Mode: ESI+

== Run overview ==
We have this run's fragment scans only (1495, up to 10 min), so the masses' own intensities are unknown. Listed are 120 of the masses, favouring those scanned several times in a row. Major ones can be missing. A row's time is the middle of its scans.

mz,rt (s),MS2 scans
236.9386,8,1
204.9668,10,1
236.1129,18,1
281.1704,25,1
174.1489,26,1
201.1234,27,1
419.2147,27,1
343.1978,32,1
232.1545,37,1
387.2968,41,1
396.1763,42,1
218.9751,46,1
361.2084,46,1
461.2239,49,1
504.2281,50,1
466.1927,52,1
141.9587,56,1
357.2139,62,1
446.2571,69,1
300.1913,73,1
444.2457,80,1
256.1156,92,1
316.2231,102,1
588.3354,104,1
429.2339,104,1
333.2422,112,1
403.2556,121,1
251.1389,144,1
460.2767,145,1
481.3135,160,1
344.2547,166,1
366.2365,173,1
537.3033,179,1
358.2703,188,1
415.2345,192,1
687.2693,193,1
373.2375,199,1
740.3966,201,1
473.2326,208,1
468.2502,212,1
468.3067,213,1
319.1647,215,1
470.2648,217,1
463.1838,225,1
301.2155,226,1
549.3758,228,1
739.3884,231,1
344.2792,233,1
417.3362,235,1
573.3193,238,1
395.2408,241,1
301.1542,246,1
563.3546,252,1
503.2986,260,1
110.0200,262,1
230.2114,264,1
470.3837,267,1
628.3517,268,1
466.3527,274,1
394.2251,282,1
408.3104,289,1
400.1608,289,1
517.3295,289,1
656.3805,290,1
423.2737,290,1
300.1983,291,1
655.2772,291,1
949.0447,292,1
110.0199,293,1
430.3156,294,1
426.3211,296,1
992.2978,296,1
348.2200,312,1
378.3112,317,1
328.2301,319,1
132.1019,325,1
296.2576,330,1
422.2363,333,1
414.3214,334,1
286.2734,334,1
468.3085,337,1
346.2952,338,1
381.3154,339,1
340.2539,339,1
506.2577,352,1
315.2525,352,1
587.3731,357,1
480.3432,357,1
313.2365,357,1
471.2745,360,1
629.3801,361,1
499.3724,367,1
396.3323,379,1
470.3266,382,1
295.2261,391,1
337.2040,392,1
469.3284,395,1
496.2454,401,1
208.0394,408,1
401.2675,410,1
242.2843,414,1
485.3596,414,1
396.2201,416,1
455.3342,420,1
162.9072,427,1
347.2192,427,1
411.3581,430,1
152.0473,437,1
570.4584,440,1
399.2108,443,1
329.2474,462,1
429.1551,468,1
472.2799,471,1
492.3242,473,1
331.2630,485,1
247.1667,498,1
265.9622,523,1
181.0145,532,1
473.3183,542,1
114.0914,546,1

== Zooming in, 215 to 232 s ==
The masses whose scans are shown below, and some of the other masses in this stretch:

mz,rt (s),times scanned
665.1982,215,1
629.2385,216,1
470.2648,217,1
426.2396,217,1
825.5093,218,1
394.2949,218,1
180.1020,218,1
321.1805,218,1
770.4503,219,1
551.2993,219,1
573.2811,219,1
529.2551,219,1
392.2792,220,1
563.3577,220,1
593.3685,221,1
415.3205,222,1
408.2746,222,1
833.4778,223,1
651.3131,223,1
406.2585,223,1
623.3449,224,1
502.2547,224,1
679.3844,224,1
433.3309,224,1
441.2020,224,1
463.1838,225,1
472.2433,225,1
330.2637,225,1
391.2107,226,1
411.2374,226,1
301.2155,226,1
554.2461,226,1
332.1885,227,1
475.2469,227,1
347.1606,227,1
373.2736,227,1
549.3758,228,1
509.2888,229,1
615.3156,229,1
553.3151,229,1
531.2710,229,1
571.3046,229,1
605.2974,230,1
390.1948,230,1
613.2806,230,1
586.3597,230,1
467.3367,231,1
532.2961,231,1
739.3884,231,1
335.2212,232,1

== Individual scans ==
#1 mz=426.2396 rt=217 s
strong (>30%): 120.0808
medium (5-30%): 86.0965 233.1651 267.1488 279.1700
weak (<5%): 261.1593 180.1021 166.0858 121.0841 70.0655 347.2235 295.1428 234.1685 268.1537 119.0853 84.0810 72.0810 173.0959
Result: Likely formula C24H31N3O4 ([M+H]+, ion C24H32N3O4+). Likely class: Polypeptides.
Assigned peaks:
- m/z 279.1700 C15H23N2O3+
- m/z 267.1488 C17H19N2O+
- m/z 261.1593 C15H21N2O2+
- m/z 233.1651 C14H21N2O+
- m/z 180.1021 C10H14NO2+
- m/z 166.0858 C9H12NO2+
- m/z 120.0808 C8H10N+
- m/z 86.0965 C5H12N+
Ranked candidates for C24H31N3O4 [M+H]+:
- 25% Phe-Leu-Phe, CC(C)CC(NC(=O)C(N)Cc1ccccc1)C(=O)NC(Cc1ccccc1)C(=O)O
- 14% Leu-Phe-Phe, CC(C)CC(N)C(=O)NC(Cc1ccccc1)C(=O)NC(Cc1ccccc1)C(=O)O
- 4% Phe-Phe-Leu, CC(C)CC(NC(=O)C(Cc1ccccc1)NC(=O)C(N)Cc1ccccc1)C(=O)O
- 3% Phe-Ile-Phe, CCC(C)C(NC(=O)C(N)Cc1ccccc1)C(=O)NC(Cc1ccccc1)C(=O)O
- 54% something else

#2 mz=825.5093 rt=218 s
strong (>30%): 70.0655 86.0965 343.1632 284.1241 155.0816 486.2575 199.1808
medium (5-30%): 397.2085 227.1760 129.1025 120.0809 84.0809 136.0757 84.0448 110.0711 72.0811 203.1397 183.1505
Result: Ion formula probably C39H69N8O11+. This scan alone may not settle the call.
Assigned peaks:
- m/z 343.1632 C15H19N8O2+
- m/z 284.1241 C12H18N3O5+
- m/z 227.1760 C12H23N2O2+
- m/z 203.1397 C9H19N2O3+
- m/z 199.1808 C11H23N2O+
- m/z 155.0816 C7H11N2O2+
- m/z 136.0757 C8H10NO+
- m/z 129.1025 C6H13N2O+
- m/z 120.0809 C8H10N+
- m/z 110.0711 C5H8N3+
- m/z 86.0965 C5H12N+
- m/z 84.0809 C5H10N+
- m/z 84.0448 C4H6NO+
- m/z 72.0811 C4H10N+
- m/z 70.0655 C4H8N+

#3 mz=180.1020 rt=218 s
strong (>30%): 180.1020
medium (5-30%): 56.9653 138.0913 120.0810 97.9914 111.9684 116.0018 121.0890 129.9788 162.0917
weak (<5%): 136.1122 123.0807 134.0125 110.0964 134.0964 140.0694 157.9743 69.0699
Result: Ion formula C10H14NO2+; adduct and structure open.

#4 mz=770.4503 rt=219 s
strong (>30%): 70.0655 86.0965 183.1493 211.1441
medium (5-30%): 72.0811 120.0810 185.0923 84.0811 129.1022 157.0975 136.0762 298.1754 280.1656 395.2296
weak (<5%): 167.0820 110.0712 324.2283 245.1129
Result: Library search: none. No confident formula. Fragments with one fitting formula: 157.0975 C7H13N2O2+, 136.0762 C8H10NO+, 129.1022 C6H13N2O+, 120.0810 C8H10N+, 86.0965 C5H12N+, 84.0811 C5H10N+, 72.0811 C4H10N+, 70.0655 C4H8N+. Commonly read as 86.0965 (leucine or isoleucine immonium), 70.0655 (proline immonium), though other structures fit.

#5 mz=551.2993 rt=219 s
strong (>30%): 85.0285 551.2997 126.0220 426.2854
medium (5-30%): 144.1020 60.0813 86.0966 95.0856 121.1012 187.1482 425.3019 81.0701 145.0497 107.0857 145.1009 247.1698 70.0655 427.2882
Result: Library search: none. Candidate ion formulas, none certain: C25H47N2O9S+, score 0.12. Fragments with one fitting formula: 145.1009 C11H13+, 145.0497 C6H9O4+, 144.1020 C7H14NO2+, 121.1012 C9H13+, 107.0857 C8H11+, 95.0856 C7H11+, 86.0966 C5H12N+, 85.0285 C4H5O2+, 81.0701 C6H9+, 70.0655 C4H8N+, 60.0813 C3H10N+. Commonly read as 85.0285 (the acylcarnitine marker), though other structures fit.

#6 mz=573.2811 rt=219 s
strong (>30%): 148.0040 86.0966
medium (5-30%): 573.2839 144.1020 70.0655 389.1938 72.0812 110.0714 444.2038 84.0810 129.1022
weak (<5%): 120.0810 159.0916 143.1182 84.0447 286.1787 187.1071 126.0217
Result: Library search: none. No confident formula. Fragments with one fitting formula: 144.1020 C7H14NO2+, 129.1022 C6H13N2O+, 110.0714 C5H8N3+, 86.0966 C5H12N+, 84.0810 C5H10N+, 72.0812 C4H10N+, 70.0655 C4H8N+. Commonly read as 86.0966 (leucine or isoleucine immonium), though other structures fit.

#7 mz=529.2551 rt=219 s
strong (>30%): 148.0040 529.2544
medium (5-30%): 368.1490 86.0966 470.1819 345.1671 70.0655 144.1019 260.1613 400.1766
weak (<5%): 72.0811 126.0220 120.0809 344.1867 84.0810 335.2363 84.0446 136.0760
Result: Ion formula probably C23H42N2NaO8S+. This ion alone may not settle the call.
Assigned peaks:
- m/z 529.2544 C23H42N2NaO8S+ precursor
- m/z 470.1819 C20H33NNaO8S+ (C3H9N lost)
- m/z 400.1766 C17H31NNaO6S+
- m/z 368.1490 C16H27NNaO5S+
- m/z 260.1613 C14H23NNaO2+
- m/z 144.1019 C7H14NO2+
- m/z 86.0966 C5H12N+
- m/z 72.0811 C4H10N+
- m/z 70.0655 C4H8N+

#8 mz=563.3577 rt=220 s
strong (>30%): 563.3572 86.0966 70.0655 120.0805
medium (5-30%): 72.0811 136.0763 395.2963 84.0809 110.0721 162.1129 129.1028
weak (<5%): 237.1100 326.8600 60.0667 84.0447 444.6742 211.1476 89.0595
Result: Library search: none. No confident formula. Fragments with one fitting formula: 162.1129 C7H16NO3+, 136.0763 C8H10NO+, 129.1028 C6H13N2O+, 120.0805 C8H10N+, 89.0595 C4H9O2+, 86.0966 C5H12N+, 84.0809 C5H10N+, 84.0447 C4H6NO+, 72.0811 C4H10N+, 70.0655 C4H8N+. Commonly read as 120.0805 (phenylalanine immonium), 86.0966 (leucine or isoleucine immonium), 70.0655 (proline immonium), though other structures fit.

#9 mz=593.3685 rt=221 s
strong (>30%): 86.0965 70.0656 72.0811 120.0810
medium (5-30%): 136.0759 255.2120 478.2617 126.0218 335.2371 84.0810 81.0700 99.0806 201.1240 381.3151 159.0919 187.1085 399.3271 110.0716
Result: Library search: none. No confident formula. Fragments with one fitting formula: 159.0919 C10H11N2+, 136.0759 C8H10NO+, 120.0810 C8H10N+, 110.0716 C5H8N3+, 99.0806 C6H11O+, 86.0965 C5H12N+, 84.0810 C5H10N+, 81.0700 C6H9+, 72.0811 C4H10N+, 70.0656 C4H8N+. Commonly read as 136.0759 (tyrosine immonium), 120.0810 (phenylalanine immonium), 86.0965 (leucine or isoleucine immonium), though other structures fit.

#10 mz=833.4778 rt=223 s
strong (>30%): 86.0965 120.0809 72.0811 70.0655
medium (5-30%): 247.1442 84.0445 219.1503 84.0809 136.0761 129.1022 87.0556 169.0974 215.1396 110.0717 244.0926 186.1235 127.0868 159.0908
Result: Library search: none. No confident formula. Fragments with one fitting formula: 169.0974 C8H13N2O2+, 136.0761 C8H10NO+, 129.1022 C6H13N2O+, 127.0868 C6H11N2O+, 120.0809 C8H10N+, 87.0556 C3H7N2O+, 86.0965 C5H12N+, 84.0809 C5H10N+, 84.0445 C4H6NO+, 72.0811 C4H10N+, 70.0655 C4H8N+. Commonly read as 120.0809 (phenylalanine immonium), 86.0965 (leucine or isoleucine immonium), 84.0809 (lysine or pipecolate immonium), though other structures fit.

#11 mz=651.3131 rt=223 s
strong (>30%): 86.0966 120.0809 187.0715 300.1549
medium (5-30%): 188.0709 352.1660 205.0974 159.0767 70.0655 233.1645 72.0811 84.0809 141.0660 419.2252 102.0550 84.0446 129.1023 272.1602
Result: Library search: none. No confident formula. Fragments with one fitting formula: 159.0767 C6H11N2O3+, 141.0660 C6H9N2O2+, 129.1023 C6H13N2O+, 120.0809 C8H10N+, 102.0550 C4H8NO2+, 86.0966 C5H12N+, 84.0809 C5H10N+, 84.0446 C4H6NO+, 72.0811 C4H10N+, 70.0655 C4H8N+. Commonly read as 120.0809 (phenylalanine immonium), 86.0966 (leucine or isoleucine immonium), 70.0655 (proline immonium), though other structures fit.

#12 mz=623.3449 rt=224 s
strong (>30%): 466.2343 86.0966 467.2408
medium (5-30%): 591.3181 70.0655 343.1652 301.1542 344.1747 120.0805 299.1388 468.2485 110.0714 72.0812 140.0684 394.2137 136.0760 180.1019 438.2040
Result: Ion formula probably C34H47N4O7+. This scan alone may not settle the call.
Assigned peaks:
- m/z 591.3181 C33H43N4O6+ (CH4O lost)
- m/z 468.2485 C26H34N3O5+
- m/z 467.2408 C26H33N3O5+•
- m/z 466.2343 C26H32N3O5+
- m/z 394.2137 C23H28N3O3+
- m/z 344.1747 C22H22N3O+
- m/z 343.1652 C19H23N2O4+
- m/z 301.1542 C17H21N2O3+
- m/z 299.1388 C17H19N2O3+
- m/z 180.1019 C10H14NO2+
- m/z 136.0760 C8H10NO+
- m/z 120.0805 C8H10N+
- m/z 110.0714 C5H8N3+
- m/z 86.0966 C5H12N+
- m/z 72.0812 C4H10N+
- m/z 70.0655 C4H8N+

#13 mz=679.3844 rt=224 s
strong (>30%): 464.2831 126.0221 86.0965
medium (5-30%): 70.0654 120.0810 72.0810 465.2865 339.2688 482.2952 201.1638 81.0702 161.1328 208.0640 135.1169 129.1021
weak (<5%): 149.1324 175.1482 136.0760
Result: Likely formula C32H55NO11S ([M+NH4]+, ion C32H59N2O11S+). Likely class: Steroids and steroid derivatives.
Assigned peaks:
- m/z 339.2688 C24H35O+
- m/z 208.0640 C7H14NO4S+
- m/z 201.1638 C15H21+
- m/z 175.1482 C13H19+
- m/z 161.1328 C12H17+
- m/z 149.1324 C11H17+
- m/z 135.1169 C10H15+
- m/z 129.1021 C6H13N2O+
- m/z 126.0221 C2H8NO3S+
- m/z 120.0810 C8H10N+
- m/z 86.0965 C5H12N+
- m/z 81.0702 C6H9+
- m/z 72.0810 C4H10N+
- m/z 70.0654 C4H8N+
Ranked candidates for C32H55NO11S [M+NH4]+:
- 12% CC(CCC(=O)NCCS(=O)(=O)O)C1CCC2C3C(O)CC4CC(OC5OC(CO)C(O)C(O)C5O)CCC4(C)C3CCC12C (in silico)
- 5% CC(CCC(=O)NCCS(=O)(=O)O)C1CCC2C3C(OC4OC(CO)C(O)C(O)C4O)CC4CC(O)CCC4(C)C3CCC12C (in silico)
- 83% something else

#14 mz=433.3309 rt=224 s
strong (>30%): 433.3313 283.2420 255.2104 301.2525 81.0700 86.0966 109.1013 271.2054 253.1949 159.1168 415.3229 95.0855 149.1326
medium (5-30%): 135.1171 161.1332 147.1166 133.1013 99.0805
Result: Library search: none. No confident formula. Fragments with one fitting formula: 161.1332 C12H17+, 159.1168 C12H15+, 149.1326 C11H17+, 147.1166 C11H15+, 135.1171 C10H15+, 133.1013 C10H13+, 109.1013 C8H13+, 99.0805 C6H11O+, 95.0855 C7H11+, 86.0966 C5H12N+, 81.0700 C6H9+. Commonly read as 86.0966 (leucine or isoleucine immonium), though other structures fit.

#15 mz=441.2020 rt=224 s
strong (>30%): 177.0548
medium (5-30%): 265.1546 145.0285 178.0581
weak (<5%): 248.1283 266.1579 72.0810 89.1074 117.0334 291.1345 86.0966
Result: [M+H]+ of Diferuloyl putrescine (C24H28N2O6); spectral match. COc1cc(C=CC(=O)NCCCCNC(=O)C=Cc2ccc(O)c(OC)c2)ccc1O.
Assigned peaks:
- m/z 291.1345 C15H19N2O4+ (piece *C(=O)NCCCCNC(=O)C=Cc1ccc(O)c(OC)c1)
- m/z 265.1546 C14H21N2O3+ (piece *NCCCCNC(=O)C=Cc1ccc(O)c(OC)c1)
- m/z 248.1283 C14H18NO3+ (piece *CCCCNC(=O)C=Cc1ccc(O)c(OC)c1)
- m/z 177.0548 C10H9O3+ feruloyl acylium
- m/z 145.0285 C9H5O2+
- m/z 117.0334 C8H5O+

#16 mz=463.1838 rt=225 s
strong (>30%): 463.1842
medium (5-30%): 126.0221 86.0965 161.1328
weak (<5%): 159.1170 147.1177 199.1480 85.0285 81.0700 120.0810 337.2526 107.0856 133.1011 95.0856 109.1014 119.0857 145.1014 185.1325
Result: Appears at about the same time as scan 15, and the two masses fit one molecule, C24H28N2O6, as [M+H]+ there and [M+Na]+ here. [M+Na]+ of C24H28N2O6; best candidate, uncertain: Diferuloyl putrescine, COc1cc(C=CC(=O)NCCCCNC(=O)C=Cc2ccc(O)c(OC)c2)ccc1O. This ion alone may not settle the call.
Assigned peaks:
- m/z 463.1842 C24H28N2NaO6+ precursor
- m/z 199.1480 C15H19+
- m/z 185.1325 C14H17+
- m/z 161.1328 C12H17+
- m/z 159.1170 C12H15+
- m/z 147.1177 C11H15+
- m/z 145.1014 C11H13+
- m/z 133.1011 C10H13+
- m/z 120.0810 C8H10N+
- m/z 119.0857 C9H11+
- m/z 109.1014 C8H13+
- m/z 107.0856 C8H11+
- m/z 95.0856 C7H11+
- m/z 86.0965 C5H12N+
- m/z 85.0285 C4H5O2+
- m/z 81.0700 C6H9+

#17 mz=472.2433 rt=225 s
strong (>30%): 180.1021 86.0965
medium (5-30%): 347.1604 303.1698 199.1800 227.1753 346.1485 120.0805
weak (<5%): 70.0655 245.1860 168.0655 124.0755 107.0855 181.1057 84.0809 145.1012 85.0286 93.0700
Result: Ion formula probably C25H34N3O6+. This spectrum alone may not be enough to confirm it.
Assigned peaks:
- m/z 347.1604 C18H23N2O5+
- m/z 303.1698 C17H23N2O3+
- m/z 245.1860 C12H25N2O3+
- m/z 227.1753 C12H23N2O2+
- m/z 199.1800 C11H23N2O+
- m/z 180.1021 C10H14NO2+
- m/z 168.0655 C8H10NO3+
- m/z 124.0755 C7H10NO+
- m/z 120.0805 C8H10N+
- m/z 107.0855 C8H11+
- m/z 86.0965 C5H12N+
- m/z 70.0655 C4H8N+
Ranked candidates for C25H33N3O6 [M+H]+:
- 12% O=C(C=Cc1ccc(O)c(O)c1)NCCCCNCCCNC(=O)CCc1ccc(O)c(O)c1
- 3% NCCCCN(CCCNC(=O)CCc1ccc(O)c(O)c1)C(=O)C=Cc1ccc(O)c(O)c1 (in silico)
- 85% something else

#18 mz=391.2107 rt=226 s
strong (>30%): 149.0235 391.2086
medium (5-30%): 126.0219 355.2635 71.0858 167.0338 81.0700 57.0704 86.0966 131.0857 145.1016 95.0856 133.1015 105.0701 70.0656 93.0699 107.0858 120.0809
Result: Ion formula probably C20H32NaO6+. This scan alone may not settle the call.
Assigned peaks:
- m/z 391.2086 C20H32NaO6+ precursor
- m/z 167.0338 C8H7O4+
- m/z 149.0235 C8H5O3+
- m/z 145.1016 C11H13+
- m/z 133.1015 C10H13+
- m/z 131.0857 C10H11+
- m/z 107.0858 C8H11+
- m/z 105.0701 C8H9+
- m/z 95.0856 C7H11+
- m/z 93.0699 C7H9+
- m/z 81.0700 C6H9+
- m/z 71.0858 C5H11+
- m/z 57.0704 C4H9+

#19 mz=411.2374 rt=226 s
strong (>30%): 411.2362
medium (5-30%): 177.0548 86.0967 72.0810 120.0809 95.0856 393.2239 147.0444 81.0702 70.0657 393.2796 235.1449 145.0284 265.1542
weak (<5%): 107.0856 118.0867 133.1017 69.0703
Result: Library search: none. Candidate ion formulas, none certain: C23H31N4O3+, score 0.10. Fragments with one fitting formula: 133.1017 C10H13+, 120.0809 C8H10N+, 118.0867 C5H12NO2+, 107.0856 C8H11+, 95.0856 C7H11+, 86.0967 C5H12N+, 81.0702 C6H9+, 72.0810 C4H10N+, 70.0657 C4H8N+, 69.0703 C5H9+. Commonly read as 120.0809 (phenylalanine immonium), 86.0967 (leucine or isoleucine immonium), 70.0657 (proline immonium), though other structures fit.

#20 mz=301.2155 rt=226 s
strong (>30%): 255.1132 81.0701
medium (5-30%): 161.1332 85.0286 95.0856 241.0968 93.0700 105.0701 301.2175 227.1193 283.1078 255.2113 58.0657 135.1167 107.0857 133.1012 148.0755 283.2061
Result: Ion formula C20H29O2+; adduct and structure open.
Assigned peaks:
- m/z 301.2175 C20H29O2+ precursor
- m/z 283.2061 C20H27O+ (H2O lost)
- m/z 255.2113 C19H27+ (CH2O2 lost)
- m/z 161.1332 C12H17+
- m/z 135.1167 C10H15+
- m/z 133.1012 C10H13+
- m/z 107.0857 C8H11+
- m/z 105.0701 C8H9+
- m/z 95.0856 C7H11+
- m/z 93.0700 C7H9+
- m/z 85.0286 C4H5O2+
- m/z 81.0701 C6H9+

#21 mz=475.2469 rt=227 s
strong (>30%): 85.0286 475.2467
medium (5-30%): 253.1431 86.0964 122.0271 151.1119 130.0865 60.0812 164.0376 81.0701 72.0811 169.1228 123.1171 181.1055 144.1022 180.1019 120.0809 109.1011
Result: Likely formula C22H38N2O7S ([M+H]+, ion C22H39N2O7S+).
Assigned peaks:
- m/z 475.2467 C22H39N2O7S+ precursor
- m/z 253.1431 C14H21O4+
- m/z 181.1055 C11H17S+
- m/z 180.1019 C10H14NO2+
- m/z 169.1228 C10H17O2+
- m/z 164.0376 C5H10NO3S+
- m/z 151.1119 C10H15O+
- m/z 144.1022 C7H14NO2+
- m/z 130.0865 C6H12NO2+
- m/z 123.1171 C9H15+
- m/z 122.0271 C3H8NO2S+
- m/z 120.0809 C8H10N+
- m/z 109.1011 C8H13+
- m/z 86.0964 C5H12N+
- m/z 85.0286 C4H5O2+
- m/z 81.0701 C6H9+
- m/z 72.0811 C4H10N+
- m/z 60.0812 C3H10N+
Ranked candidates for C22H38N2O7S [M+H]+:
- 15% CCCCCC=CC(CC(=O)OC(CC(=O)[O-])C[N+](C)(C)C)SCC(NC(C)=O)C(=O)O (in silico)
- 85% something else

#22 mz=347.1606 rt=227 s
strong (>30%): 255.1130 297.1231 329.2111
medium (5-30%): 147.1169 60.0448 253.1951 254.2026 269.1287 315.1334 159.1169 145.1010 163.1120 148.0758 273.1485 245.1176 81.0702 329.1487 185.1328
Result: Likely formula C18H22N2O5 ([M+H]+, ion C18H23N2O5+).
Assigned peaks:
- m/z 329.1487 C18H21N2O4+ (H2O lost)
- m/z 315.1334 C17H19N2O4+ (CH4O lost)
- m/z 297.1231 C17H17N2O3+
- m/z 273.1485 C17H21O3+ (CH2N2O2 lost)
- m/z 269.1287 C16H17N2O2+ (C2H6O3 lost)
- m/z 255.1130 C15H15N2O2+ (C3H8O3 lost)
- m/z 245.1176 C15H17O3+
- m/z 185.1328 C14H17+
- m/z 163.1120 C11H15O+
- m/z 159.1169 C12H15+
- m/z 148.0758 C9H10NO+
- m/z 147.1169 C11H15+
- m/z 145.1010 C11H13+
- m/z 81.0702 C6H9+
- m/z 60.0448 C2H6NO+

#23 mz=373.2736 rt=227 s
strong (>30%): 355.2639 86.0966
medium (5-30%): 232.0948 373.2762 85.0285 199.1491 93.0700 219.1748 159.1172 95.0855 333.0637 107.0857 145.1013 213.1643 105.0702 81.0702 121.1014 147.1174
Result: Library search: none. No confident formula. Mass differences fit H2O to 355.2639. Fragments with one fitting formula: 159.1172 C12H15+, 147.1174 C11H15+, 145.1013 C11H13+, 121.1014 C9H13+, 107.0857 C8H11+, 105.0702 C8H9+, 95.0855 C7H11+, 93.0700 C7H9+, 86.0966 C5H12N+, 85.0285 C4H5O2+, 81.0702 C6H9+. Commonly read as 86.0966 (leucine or isoleucine immonium), though other structures fit.

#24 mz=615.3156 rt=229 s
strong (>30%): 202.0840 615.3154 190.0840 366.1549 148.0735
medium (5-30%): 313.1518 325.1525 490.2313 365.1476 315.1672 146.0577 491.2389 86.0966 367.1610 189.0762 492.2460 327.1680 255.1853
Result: [M+Na]+ of C33H44N4O6; best candidate, uncertain: Urobilinogen, CCC1=C(C)C(Cc2[nH]c(Cc3[nH]c(CC4NC(=O)C(C)=C4CC)c(C)c3CCC(=O)O)c(CCC(=O)O)c2C)NC1=O.
Assigned peaks:
- m/z 615.3154 C33H44N4NaO6+ precursor
- m/z 492.2460 C26H35N3NaO5+
- m/z 490.2313 C26H33N3NaO5+
- m/z 365.1476 C19H22N2NaO4+
- m/z 327.1680 C17H24N2NaO3+
- m/z 325.1525 C17H22N2NaO3+
- m/z 255.1853 C17H23N2+
- m/z 202.0840 C10H13NNaO2+
- m/z 190.0840 C9H13NNaO2+
- m/z 189.0762 C8H13O5+
- m/z 148.0735 C7H11NNaO+
- m/z 146.0577 C7H9NNaO+
- m/z 86.0966 C5H12N+
Ranked candidates for C33H44N4O6 [M+Na]+:
- 63% Urobilinogen, CCC1=C(C)C(Cc2[nH]c(Cc3[nH]c(CC4NC(=O)C(C)=C4CC)c(C)c3CCC(=O)O)c(CCC(=O)O)c2C)NC1=O
- 4% CCC1=C(C)C(Cc2[nH]c(Cc3[nH]c(CC4NC(=O)C(CC)=C4C)c(C)c3CCC(=O)O)c(CCC(=O)O)c2C)NC1=O
- 33% something else

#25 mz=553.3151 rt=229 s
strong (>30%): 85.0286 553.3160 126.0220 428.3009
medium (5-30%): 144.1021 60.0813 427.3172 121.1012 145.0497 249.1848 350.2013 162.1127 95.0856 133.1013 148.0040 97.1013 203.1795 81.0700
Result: Ion formula probably C25H49N2O9S+.
Assigned peaks:
- m/z 553.3160 C25H49N2O9S+ precursor
- m/z 428.3009 C23H42NO6+
- m/z 427.3172 C23H43N2O5+
- m/z 350.2013 C16H32NO5S+
- m/z 249.1848 C16H25O2+
- m/z 203.1795 C15H23+
- m/z 162.1127 C7H16NO3+
- m/z 145.0497 C6H9O4+
- m/z 144.1021 C7H14NO2+
- m/z 133.1013 C10H13+
- m/z 126.0220 C2H8NO3S+
- m/z 121.1012 C9H13+
- m/z 97.1013 C7H13+
- m/z 95.0856 C7H11+
- m/z 85.0286 C4H5O2+
- m/z 81.0700 C6H9+
- m/z 60.0813 C3H10N+
Ranked candidates for C25H48N2O9S [M+H]+:
- 12% C[N+](C)(C)CC(CC(=O)[O-])OC(=O)CC(O)CCCCCCCCCCCCC(=O)NCCS(=O)(=O)O (in silico)
- 88% something else

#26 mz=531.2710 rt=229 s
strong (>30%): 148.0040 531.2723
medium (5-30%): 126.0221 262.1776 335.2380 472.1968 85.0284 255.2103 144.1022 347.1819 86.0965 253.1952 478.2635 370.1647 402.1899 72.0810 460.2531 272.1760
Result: Likely formula C23H44N2O8S ([M+Na]+, ion C23H44N2NaO8S+). Likely class: Fatty Acyls. This ion alone may not settle the call.
Assigned peaks:
- m/z 531.2723 C23H44N2NaO8S+ precursor
- m/z 472.1968 C20H35NNaO8S+ (C3H9N lost)
- m/z 370.1647 C16H29NNaO5S+
- m/z 335.2380 C19H36NaOS+
- m/z 262.1776 C14H25NNaO2+
- m/z 255.2103 C19H27+
- m/z 144.1022 C7H14NO2+
- m/z 126.0221 C2H8NO3S+
- m/z 86.0965 C5H12N+
- m/z 85.0284 C4H5O2+
- m/z 72.0810 C4H10N+

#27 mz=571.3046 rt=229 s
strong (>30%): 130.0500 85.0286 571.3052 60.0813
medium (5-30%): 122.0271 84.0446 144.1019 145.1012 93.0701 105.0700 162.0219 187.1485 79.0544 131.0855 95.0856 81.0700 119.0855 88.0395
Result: Ion formula probably C26H48N2NaO8S+. This ion alone may not settle the call.
Assigned peaks:
- m/z 571.3052 C26H48N2NaO8S+ precursor
- m/z 187.1485 C14H19+
- m/z 162.0219 C5H8NO3S+
- m/z 145.1012 C11H13+
- m/z 144.1019 C7H14NO2+
- m/z 131.0855 C10H11+
- m/z 130.0500 C5H8NO3+
- m/z 122.0271 C3H8NO2S+
- m/z 119.0855 C9H11+
- m/z 105.0700 C8H9+
- m/z 95.0856 C7H11+
- m/z 93.0701 C7H9+
- m/z 88.0395 C3H6NO2+
- m/z 85.0286 C4H5O2+
- m/z 84.0446 C4H6NO+
- m/z 81.0700 C6H9+
- m/z 79.0544 C6H7+
- m/z 60.0813 C3H10N+

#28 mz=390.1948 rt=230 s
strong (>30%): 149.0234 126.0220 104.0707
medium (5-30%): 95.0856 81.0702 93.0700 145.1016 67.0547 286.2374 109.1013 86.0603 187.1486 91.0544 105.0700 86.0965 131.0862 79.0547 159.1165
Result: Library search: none. Candidate ion formulas, none certain: C18H32NO6S+, score 0.82. The first would be C18H31NO6S as [M+H]+. If C18H32NO6S+: assigned ions: 286.2374 C16H32NO3+, 187.1486 C14H19+, 159.1165 C12H15+, 149.0234 C8H5O3+, 145.1016 C11H13+, 131.0862 C10H11+, 126.0220 C2H8NO3S+, 109.1013 C8H13+, 105.0700 C8H9+, 104.0707 C4H10NO2+, 95.0856 C7H11+, 93.0700 C7H9+, 91.0544 C7H7+, 86.0965 C5H12N+, 86.0603 C4H8NO+, 81.0702 C6H9+, 79.0547 C6H7+, 67.0547 C5H7+.

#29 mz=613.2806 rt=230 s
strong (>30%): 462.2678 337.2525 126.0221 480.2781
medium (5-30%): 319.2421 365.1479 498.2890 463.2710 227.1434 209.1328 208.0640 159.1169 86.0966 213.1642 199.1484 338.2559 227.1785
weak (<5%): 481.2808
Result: Ion formula C26H49N2O10S2+; adduct and structure open.

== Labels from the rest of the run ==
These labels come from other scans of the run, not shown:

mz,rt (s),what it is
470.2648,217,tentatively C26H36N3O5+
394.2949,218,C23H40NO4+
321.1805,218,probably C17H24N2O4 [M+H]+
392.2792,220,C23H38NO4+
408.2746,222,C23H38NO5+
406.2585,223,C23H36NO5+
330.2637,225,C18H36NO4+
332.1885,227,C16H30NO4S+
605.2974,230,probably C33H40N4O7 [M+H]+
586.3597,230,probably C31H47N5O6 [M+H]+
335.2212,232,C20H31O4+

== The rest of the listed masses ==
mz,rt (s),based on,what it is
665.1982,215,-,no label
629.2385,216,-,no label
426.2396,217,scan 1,probably C24H31N3O4 [M+H]+
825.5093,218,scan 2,tentatively C39H69N8O11+
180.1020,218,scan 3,probably C10H14NO2+
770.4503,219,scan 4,no label
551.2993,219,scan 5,no label
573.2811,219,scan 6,no label
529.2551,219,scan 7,tentatively C23H42N2NaO8S+
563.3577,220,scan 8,no label
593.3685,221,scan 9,no label
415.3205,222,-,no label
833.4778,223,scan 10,no label
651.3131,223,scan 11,no label
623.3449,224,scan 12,tentatively C34H47N4O7+
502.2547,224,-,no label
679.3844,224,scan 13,probably C32H55NO11S [M+NH4]+
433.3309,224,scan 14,no label
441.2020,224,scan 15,"putatively Diferuloyl putrescine, C24H28N2O6 [M+H]+"
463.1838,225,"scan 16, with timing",probably [M+Na]+ of the molecule that gives 441.2020 (putatively Diferuloyl putrescine)
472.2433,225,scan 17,tentatively C25H34N3O6+
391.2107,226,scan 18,tentatively C20H32NaO6+
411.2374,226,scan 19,no label
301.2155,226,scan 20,C20H29O2+
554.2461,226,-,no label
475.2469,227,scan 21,probably C22H38N2O7S [M+H]+
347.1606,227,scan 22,probably C18H22N2O5 [M+H]+
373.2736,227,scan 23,no label
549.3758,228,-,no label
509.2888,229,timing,probably [M+H]+ of the molecule that gives 531.2710 (C23H44N2O8S)
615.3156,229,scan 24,"tentatively Urobilinogen, C33H44N4O6 [M+Na]+"
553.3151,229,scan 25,tentatively C25H49N2O9S+
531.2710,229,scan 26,probably C23H44N2O8S [M+Na]+
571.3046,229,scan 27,tentatively C26H48N2NaO8S+
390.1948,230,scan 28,no label
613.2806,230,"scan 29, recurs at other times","probably C26H49N2O10S2+ (perhaps background, or a peak's tail)"
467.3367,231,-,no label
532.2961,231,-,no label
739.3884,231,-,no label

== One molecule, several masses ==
- At 224 s, 2 masses probably come from one molecule, putatively Diferuloyl putrescine (C24H28N2O6): 441.2020 [M+H]+ and 463.1838 [M+Na]+.
- At 229 s, 2 masses probably come from one molecule, C23H44N2O8S: 531.2710 [M+Na]+ and 509.2888 [M+H]+.